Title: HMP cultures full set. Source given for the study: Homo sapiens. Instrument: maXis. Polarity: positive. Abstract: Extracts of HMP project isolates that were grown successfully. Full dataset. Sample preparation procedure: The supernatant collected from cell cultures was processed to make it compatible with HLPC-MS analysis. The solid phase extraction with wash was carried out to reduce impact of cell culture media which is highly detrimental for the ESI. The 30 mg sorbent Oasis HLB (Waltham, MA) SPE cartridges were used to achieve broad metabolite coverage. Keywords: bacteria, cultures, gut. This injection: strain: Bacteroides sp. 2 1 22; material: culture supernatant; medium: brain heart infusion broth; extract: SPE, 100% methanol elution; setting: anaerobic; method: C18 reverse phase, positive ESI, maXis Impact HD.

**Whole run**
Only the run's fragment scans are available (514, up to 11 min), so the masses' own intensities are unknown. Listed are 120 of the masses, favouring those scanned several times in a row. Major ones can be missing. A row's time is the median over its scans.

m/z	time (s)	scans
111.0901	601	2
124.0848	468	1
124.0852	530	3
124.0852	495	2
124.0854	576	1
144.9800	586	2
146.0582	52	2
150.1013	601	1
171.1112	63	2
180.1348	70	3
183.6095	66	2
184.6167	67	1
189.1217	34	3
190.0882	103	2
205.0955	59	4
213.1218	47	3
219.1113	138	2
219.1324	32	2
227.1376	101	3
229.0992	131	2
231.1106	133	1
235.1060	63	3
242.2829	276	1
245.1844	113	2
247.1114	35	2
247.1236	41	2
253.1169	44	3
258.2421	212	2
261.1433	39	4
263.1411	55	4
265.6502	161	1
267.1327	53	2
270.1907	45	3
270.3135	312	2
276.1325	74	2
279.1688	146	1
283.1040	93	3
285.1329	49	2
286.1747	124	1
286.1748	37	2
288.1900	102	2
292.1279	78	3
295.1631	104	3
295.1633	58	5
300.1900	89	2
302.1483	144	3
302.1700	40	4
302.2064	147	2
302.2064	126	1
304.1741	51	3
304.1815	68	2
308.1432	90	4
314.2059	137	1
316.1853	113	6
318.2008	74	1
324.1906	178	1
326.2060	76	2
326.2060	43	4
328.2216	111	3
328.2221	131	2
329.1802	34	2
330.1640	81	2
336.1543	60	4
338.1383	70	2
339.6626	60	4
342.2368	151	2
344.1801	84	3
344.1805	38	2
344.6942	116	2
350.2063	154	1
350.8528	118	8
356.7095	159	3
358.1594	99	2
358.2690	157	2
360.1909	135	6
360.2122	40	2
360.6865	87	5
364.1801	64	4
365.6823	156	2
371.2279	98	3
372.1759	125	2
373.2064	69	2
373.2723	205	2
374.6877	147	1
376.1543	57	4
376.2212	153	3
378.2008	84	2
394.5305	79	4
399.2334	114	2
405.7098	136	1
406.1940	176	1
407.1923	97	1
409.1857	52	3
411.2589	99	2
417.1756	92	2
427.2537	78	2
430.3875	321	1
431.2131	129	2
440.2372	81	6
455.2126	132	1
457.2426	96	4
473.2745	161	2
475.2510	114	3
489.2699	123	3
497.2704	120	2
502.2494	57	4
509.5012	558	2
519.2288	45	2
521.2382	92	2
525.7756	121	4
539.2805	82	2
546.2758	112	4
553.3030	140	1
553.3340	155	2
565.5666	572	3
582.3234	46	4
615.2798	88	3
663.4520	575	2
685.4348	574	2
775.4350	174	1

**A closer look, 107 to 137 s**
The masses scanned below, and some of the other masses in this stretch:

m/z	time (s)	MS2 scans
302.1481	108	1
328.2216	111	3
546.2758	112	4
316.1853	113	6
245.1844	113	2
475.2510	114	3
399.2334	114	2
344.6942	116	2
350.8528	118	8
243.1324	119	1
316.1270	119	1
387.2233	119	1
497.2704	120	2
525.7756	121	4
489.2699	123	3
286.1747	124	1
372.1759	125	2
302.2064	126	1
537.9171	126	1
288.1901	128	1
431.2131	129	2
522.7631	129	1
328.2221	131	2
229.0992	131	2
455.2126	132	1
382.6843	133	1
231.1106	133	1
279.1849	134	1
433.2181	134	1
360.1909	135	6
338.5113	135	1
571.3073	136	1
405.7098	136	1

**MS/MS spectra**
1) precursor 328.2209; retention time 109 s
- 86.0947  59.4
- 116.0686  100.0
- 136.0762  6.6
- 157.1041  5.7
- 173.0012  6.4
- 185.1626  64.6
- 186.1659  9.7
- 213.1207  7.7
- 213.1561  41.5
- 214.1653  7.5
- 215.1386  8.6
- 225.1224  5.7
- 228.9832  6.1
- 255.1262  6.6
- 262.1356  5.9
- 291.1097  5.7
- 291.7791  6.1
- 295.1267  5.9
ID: Composition C16H30N3O4+; not identified further. A better scan would help confirm this. Some main peaks are unassigned, so the spectrum may be mixed.

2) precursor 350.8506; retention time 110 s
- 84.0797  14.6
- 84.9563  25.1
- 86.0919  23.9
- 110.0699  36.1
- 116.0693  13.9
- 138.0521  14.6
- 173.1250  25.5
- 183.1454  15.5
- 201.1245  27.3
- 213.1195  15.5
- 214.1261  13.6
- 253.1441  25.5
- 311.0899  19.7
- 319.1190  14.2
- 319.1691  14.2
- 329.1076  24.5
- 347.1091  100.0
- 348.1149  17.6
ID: Fragments with one fitting formula: 116.0693 C5H10NO2+, 84.0797 C5H10N+. No confident formula. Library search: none.

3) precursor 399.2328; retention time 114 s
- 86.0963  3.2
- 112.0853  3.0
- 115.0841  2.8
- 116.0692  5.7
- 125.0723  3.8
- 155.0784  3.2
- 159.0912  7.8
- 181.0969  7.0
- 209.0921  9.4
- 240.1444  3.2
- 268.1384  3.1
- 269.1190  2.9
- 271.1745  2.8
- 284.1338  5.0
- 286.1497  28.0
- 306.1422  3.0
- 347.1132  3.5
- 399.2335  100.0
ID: C17H31N6O5+; most likely C17H30N6O5 as [M+H]+. No structure assigned. (p = 0.79).
Peak formulas, by exact mass:
86.0963 = C5H12N+
159.0912 = C10H11N2+
181.0969 = C9H13N2O2+
209.0921 = C10H13N2O3+
240.1444 = C10H18N5O2+
268.1384 = C11H18N5O3+
271.1745 = C12H23N4O3+
284.1338 = C11H18N5O4+
286.1497 = C11H20N5O4+
306.1422 = C15H20N3O4+
399.2335 = precursor

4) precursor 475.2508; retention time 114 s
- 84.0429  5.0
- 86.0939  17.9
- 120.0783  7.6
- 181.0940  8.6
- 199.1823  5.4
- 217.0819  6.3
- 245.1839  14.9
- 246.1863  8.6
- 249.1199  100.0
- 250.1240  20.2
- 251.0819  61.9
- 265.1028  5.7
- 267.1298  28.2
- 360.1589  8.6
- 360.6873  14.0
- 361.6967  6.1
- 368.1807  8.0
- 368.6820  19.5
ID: Tentative composition C22H36N4NaO6+. A better scan would help confirm this. (p = 0.88).
Peak formulas, by exact mass:
181.0940 = C7H14N2NaO2+
245.1839 = C12H25N2O3+
246.1863 = C16H24NO+
265.1028 = C12H18NaO5+

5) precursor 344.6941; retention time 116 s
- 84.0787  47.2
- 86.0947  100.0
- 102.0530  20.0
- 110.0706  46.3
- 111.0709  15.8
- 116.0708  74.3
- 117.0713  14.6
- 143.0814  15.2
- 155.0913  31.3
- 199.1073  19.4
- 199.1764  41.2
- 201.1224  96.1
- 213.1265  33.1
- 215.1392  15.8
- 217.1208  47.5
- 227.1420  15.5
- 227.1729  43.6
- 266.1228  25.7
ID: Fragments with one fitting formula: 116.0708 C5H10NO2+. No confident formula. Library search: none.

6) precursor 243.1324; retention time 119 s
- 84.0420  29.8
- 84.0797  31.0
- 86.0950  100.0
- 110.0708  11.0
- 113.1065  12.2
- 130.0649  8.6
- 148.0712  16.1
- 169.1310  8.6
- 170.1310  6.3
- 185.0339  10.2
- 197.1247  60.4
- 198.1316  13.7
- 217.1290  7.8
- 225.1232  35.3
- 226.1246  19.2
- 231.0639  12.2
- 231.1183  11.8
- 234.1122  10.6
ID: Composition C11H19N2O4+; not identified further. A better scan would help confirm this.

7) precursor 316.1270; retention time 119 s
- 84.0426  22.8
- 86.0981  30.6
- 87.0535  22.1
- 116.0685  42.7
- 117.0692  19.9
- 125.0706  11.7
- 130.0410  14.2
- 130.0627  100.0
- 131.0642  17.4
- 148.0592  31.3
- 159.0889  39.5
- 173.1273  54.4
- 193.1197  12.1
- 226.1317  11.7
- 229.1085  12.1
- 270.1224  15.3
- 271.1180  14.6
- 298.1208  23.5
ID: Tentative composition C16H18N3O4+. A better scan would help confirm this.

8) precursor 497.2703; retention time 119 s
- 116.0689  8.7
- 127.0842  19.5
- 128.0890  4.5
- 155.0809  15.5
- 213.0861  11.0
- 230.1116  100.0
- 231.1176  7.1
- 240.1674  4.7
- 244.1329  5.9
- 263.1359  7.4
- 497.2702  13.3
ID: Tentatively CCC(C)C(NC(=O)C1CCCN1C(=O)CN)C(=O)N1CCCC1C(=O)NC(CC(N)=O)C(=O)O or a related isomer (C22H36N6O7, [M+H]+). (p = 0.52).
Peak formulas, by exact mass:
155.0809 = C7H11N2O2+
240.1674 = C7H22N5O4+
244.1329 = C15H18NO2+
497.2702 = precursor

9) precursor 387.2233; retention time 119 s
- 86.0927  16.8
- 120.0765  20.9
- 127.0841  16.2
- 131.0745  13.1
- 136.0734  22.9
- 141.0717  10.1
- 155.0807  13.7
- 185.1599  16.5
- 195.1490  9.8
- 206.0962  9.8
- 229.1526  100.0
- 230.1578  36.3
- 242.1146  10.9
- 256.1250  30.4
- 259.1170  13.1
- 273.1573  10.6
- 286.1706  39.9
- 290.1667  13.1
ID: Tentative composition C17H31N4O6+.

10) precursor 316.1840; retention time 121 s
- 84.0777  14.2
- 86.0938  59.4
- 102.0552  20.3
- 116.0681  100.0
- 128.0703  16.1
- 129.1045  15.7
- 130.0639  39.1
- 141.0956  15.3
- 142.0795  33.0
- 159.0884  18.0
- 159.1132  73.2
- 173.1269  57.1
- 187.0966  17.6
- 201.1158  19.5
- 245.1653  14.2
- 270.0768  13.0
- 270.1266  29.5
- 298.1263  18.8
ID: Composition C14H26N3O5+; not identified further. A better scan would help confirm this.

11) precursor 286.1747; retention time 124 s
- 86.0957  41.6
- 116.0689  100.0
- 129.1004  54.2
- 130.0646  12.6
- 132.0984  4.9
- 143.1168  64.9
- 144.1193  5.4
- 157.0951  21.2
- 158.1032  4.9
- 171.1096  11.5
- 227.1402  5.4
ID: Composition C13H24N3O4+; not identified further. A better scan would help confirm this.

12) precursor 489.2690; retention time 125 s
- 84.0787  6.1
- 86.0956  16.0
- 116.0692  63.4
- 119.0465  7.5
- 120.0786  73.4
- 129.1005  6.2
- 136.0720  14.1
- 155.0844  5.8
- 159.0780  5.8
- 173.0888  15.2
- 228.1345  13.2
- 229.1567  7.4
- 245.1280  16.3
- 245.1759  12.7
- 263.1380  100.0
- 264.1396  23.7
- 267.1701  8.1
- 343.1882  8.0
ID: C25H37N4O6+; most likely C25H36N4O6 as [M+H]+. No structure assigned. A better scan would help confirm this. (p = 0.77).
Possible structures for C25H36N4O6 [M+H]+ (probability):
CC(C)CC(N)C(=O)N1CCCC1C(=O)NC(Cc1ccc(O)cc1)C(=O)N1CCCC1C(=O)O, p=0.15
CCC(C)C(N)C(=O)N1CCCC1C(=O)NC(Cc1ccc(O)cc1)C(=O)N1CCCC1C(=O)O (in silico), p=0.03
none of these, p=0.82
Peak formulas, by exact mass:
86.0956 = C5H12N+
136.0720 = C3H10N3O3+
155.0844 = C12H11+
228.1345 = C10H18N3O3+
245.1280 = C14H17N2O2+
263.1380 = C14H19N2O3+
267.1701 = C14H23N2O3+

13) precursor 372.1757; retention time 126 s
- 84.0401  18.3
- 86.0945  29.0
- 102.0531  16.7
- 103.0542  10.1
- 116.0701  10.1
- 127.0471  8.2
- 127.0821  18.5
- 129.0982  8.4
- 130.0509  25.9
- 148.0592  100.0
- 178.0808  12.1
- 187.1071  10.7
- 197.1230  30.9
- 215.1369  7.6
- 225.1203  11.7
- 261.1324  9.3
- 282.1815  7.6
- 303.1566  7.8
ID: Tentative composition C16H26N3O7+. (p = 0.55).
Peak formulas, by exact mass:
103.0542 = C8H7+
116.0701 = C5H10NO2+
130.0509 = C8H6N2+•
148.0592 = C5H10NO4+
178.0808 = C5H12N3O4+
187.1071 = C8H15N2O3+
215.1369 = C10H19N2O3+
261.1324 = C12H21O6+
282.1815 = C14H24N3O3+ (loss of C2H2O4)

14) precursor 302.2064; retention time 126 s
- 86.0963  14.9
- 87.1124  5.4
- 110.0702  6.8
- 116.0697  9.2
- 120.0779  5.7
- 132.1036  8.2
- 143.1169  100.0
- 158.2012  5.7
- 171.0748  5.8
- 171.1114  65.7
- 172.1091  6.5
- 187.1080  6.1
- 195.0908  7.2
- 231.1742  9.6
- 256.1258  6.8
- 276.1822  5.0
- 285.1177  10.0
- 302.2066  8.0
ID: Tentative composition C14H28N3O4+. (p = 0.65).
Possible structures for C14H27N3O4 [M+H]+ (probability):
Gly-Leu-Ile, CCC(C)C(NC(=O)C(CC(C)C)NC(=O)CN)C(=O)O, p=0.08
Ala-Val-Leu, CC(C)CC(NC(=O)C(NC(=O)C(C)N)C(C)C)C(=O)O, p=0.07
Gly-Ile-Ile, CCC(C)C(NC(=O)C(NC(=O)CN)C(C)CC)C(=O)O, p=0.07
Gly-Ile-Leu, CCC(C)C(NC(=O)CN)C(=O)NC(CC(C)C)C(=O)O, p=0.06
Gly-Leu-Leu, CC(C)CC(NC(=O)C(CC(C)C)NC(=O)CN)C(=O)O, p=0.05
none of these, p=0.67
Peak formulas, by exact mass:
86.0963 = C5H12N+
110.0702 = C5H8N3+
116.0697 = C5H10NO2+
143.1169 = C7H15N2O+
171.0748 = C7H11N2O3+
171.1114 = C8H15N2O2+
187.1080 = C8H15N2O3+
302.2066 = precursor

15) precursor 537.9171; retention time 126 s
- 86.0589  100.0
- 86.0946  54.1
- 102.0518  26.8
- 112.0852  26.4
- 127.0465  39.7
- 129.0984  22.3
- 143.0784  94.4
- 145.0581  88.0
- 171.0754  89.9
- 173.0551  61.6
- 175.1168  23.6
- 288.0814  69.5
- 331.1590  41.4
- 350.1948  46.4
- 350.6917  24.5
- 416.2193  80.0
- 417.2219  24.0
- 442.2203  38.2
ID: Fragments with one fitting formula: 86.0589 C4H8NO+. No confident formula. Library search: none.

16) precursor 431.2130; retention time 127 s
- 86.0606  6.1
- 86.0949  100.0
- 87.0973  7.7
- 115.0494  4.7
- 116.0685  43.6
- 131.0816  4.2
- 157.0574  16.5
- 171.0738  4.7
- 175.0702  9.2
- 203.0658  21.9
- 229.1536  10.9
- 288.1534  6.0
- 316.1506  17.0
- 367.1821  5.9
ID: C18H31N4O8+; most likely C18H30N4O8 as [M+H]+. No structure assigned. (p = 0.96).
Possible structures for C18H30N4O8 [M+H]+ (probability):
CC(C)CC(NC(=O)C(CC(=O)O)NC(=O)C(N)CO)C(=O)N1CCCC1C(=O)O (in silico), p=0.05
CC(C)CC(NC(=O)C(CO)NC(=O)C(N)CC(=O)O)C(=O)N1CCCC1C(=O)O (in silico), p=0.04
CCC(C)C(NC(=O)C(CO)NC(=O)C(N)CC(=O)O)C(=O)N1CCCC1C(=O)O (in silico), p=0.04
CCC(C)C(NC(=O)C(CC(=O)O)NC(=O)C(N)CO)C(=O)N1CCCC1C(=O)O (in silico), p=0.03
none of these, p=0.84
Peak formulas, by exact mass:
86.0606 = C4H8NO+
115.0494 = C4H7N2O2+
131.0816 = C5H11N2O2+
175.0702 = C6H11N2O4+
203.0658 = C7H11N2O5+
229.1536 = C11H21N2O3+
288.1534 = C12H22N3O5+
316.1506 = C13H22N3O6+
367.1821 = C13H27N4O8+ (loss of C5H4)

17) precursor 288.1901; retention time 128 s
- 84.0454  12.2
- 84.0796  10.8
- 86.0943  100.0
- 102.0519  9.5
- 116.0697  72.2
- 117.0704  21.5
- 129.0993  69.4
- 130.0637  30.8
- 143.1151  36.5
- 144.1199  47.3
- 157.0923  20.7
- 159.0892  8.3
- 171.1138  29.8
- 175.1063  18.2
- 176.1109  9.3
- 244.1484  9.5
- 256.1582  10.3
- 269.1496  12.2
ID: Composition C13H26N3O4+; not identified further. A better scan would help confirm this.

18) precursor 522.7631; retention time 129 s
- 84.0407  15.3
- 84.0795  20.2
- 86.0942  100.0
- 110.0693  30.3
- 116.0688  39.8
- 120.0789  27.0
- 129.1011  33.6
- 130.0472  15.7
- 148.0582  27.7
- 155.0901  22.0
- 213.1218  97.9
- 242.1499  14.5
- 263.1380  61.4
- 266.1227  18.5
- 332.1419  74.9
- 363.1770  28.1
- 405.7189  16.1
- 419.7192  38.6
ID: Fragments with one fitting formula: 84.0795 C5H10N+. Possible markers: 84.0795 (lysine or pipecolate immonium). No confident formula. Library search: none.

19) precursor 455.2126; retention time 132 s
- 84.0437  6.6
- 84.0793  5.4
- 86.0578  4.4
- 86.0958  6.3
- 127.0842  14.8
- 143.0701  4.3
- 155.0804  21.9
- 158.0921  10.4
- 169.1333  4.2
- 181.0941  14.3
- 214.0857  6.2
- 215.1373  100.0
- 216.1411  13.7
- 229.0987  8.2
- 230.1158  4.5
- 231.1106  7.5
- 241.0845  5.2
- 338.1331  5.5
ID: Tentative composition C20H31N4O8+. (p = 0.89).
Peak formulas, by exact mass:
84.0437 = C4H6NO+
84.0793 = C5H10N+
86.0958 = C5H12N+
143.0701 = C7H11O3+
155.0804 = C7H11N2O2+
158.0921 = C6H12N3O2+
169.1333 = C9H17N2O+
214.0857 = C13H12NO2+
215.1373 = C10H19N2O3+
230.1158 = C14H16NO2+
231.1106 = C13H15N2O2+
241.0845 = C15H13O3+
338.1331 = C15H20N3O6+

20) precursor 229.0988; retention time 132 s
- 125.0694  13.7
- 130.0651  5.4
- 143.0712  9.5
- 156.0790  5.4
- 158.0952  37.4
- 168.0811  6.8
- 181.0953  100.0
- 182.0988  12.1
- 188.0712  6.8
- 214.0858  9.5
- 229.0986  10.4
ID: Tentative composition C10H17N2O2S+. A better scan would help confirm this. (p = 0.70).
Possible structures for C10H16N2O2S [M+H]+ (probability):
cyclo(methionylpropyl), CSCCC1NC(=O)C2CCCN2C1=O, p=0.27
none of these, p=0.73
Peak formulas, by exact mass:
125.0694 = C6H9N2O+
130.0651 = C9H8N+
181.0953 = C9H13N2O2+ (loss of CH4S)
229.0986 = precursor

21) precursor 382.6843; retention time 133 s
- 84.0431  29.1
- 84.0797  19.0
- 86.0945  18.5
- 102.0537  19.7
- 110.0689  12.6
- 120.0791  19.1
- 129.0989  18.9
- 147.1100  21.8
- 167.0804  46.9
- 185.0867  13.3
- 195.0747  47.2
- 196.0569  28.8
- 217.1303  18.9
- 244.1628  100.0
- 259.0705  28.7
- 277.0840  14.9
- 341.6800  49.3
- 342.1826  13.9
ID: Fragments with one fitting formula: 102.0537 C4H8NO2+, 84.0797 C5H10N+. Possible markers: 84.0797 (lysine or pipecolate immonium). No confident formula. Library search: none.

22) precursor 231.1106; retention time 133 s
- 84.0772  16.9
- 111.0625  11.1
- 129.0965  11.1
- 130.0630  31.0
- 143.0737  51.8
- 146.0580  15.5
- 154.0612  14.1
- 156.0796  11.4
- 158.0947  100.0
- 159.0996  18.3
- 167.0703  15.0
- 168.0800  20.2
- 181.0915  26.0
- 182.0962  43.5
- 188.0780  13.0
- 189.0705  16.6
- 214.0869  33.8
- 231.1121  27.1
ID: No confident formula. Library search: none.

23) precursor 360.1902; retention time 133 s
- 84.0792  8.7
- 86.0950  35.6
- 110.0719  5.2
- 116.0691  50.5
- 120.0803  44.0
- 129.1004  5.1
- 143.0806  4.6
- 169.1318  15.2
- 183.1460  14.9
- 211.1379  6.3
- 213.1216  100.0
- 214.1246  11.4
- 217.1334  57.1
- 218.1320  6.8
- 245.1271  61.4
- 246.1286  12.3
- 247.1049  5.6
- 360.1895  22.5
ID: [M+H]+ of C19H25N3O4; probably Phe-Pro-Pro, NC(Cc1ccccc1)C(=O)N1CCCC1C(=O)N1CCCC1C(=O)O or a near isomer. (p = 0.72). Class: Polypeptides.
Peak formulas, by exact mass:
86.0950 = C5H12N+
110.0719 = C5H8N3+
116.0691 = C5H10NO2+
143.0806 = C6H11N2O2+
169.1318 = C9H17N2O+
213.1216 = C10H17N2O3+
217.1334 = C13H17N2O+
245.1271 = C14H17N2O2+
360.1895 = precursor

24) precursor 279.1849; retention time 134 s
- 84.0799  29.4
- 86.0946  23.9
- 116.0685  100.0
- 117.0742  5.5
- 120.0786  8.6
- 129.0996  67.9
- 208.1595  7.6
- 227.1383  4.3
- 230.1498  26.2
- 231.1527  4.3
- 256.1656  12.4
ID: Tentative composition C19H23N2+. A better scan would help confirm this. Some main peaks are unassigned, so the spectrum may be mixed.

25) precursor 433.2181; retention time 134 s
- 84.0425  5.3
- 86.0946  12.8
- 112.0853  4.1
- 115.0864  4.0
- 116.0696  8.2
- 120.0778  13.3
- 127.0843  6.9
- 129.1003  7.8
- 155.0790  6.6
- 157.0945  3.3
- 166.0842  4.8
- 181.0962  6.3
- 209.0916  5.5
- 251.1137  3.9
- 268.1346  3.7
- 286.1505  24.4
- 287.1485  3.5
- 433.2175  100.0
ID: C20H29N6O5+; most likely C20H28N6O5 as [M+H]+. No structure assigned. A better scan would help confirm this. (p = 0.88).
Possible structures (probability):
N=C(N)NCCCC(NC(=O)C1CCC(=O)N1)C(=O)NC(Cc1ccccc1)C(=O)O as [M+H]+ (in silico), p=0.11
Glu-Arg-Phe, NC(N)=NCCCC(NC(=O)C(N)CCC(=O)O)C(=O)NC(Cc1ccccc1)C(=O)O as [M+H-H2O]+, p=0.03
none of these, p=0.86
Peak formulas, by exact mass:
115.0864 = C5H11N2O+
116.0696 = C5H10NO2+
155.0790 = C5H9N5O+•
181.0962 = C9H13N2O2+
209.0916 = C10H13N2O3+
251.1137 = C11H15N4O3+
286.1505 = C11H20N5O4+
287.1485 = C15H19N4O2+
433.2175 = precursor

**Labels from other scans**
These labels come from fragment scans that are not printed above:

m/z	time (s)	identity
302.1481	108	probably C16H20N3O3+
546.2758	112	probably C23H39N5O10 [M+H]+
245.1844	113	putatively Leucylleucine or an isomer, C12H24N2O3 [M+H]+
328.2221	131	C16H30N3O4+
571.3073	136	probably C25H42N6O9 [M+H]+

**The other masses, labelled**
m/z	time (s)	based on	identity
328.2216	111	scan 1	probably C16H30N3O4+ (the spectrum may be mixed)
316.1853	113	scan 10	probably C14H26N3O5+
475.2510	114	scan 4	tentatively C22H36N4NaO6+
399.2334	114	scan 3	probably C17H30N6O5 [M+H]+
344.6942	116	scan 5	unknown
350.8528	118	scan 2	unknown
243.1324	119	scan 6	probably C11H19N2O4+
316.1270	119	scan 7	tentatively C16H18N3O4+
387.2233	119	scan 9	tentatively C17H31N4O6+
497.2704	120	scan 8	tentatively CCC(C)C(NC(=O)C1CCCN1C(=O)CN)C(=O)N1CCCC1C(=O)NC(CC(N)=O)C(=O)O or an isomer, C22H36N6O7 [M+H]+
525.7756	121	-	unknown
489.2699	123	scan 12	probably C25H36N4O6 [M+H]+
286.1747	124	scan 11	probably C13H24N3O4+
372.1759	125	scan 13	tentatively C16H26N3O7+
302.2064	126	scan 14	tentatively C14H28N3O4+
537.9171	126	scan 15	unknown
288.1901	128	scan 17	probably C13H26N3O4+
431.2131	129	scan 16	probably C18H30N4O8 [M+H]+
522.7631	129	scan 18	unknown
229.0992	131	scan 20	tentatively C10H17N2O2S+
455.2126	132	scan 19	tentatively C20H31N4O8+
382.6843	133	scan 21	unknown
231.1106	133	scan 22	unknown
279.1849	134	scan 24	tentatively C19H23N2+ (the spectrum may be mixed)
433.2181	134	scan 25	probably C20H28N6O5 [M+H]+
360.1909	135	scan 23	likely Phe-Pro-Pro or an isomer, C19H25N3O4 [M+H]+
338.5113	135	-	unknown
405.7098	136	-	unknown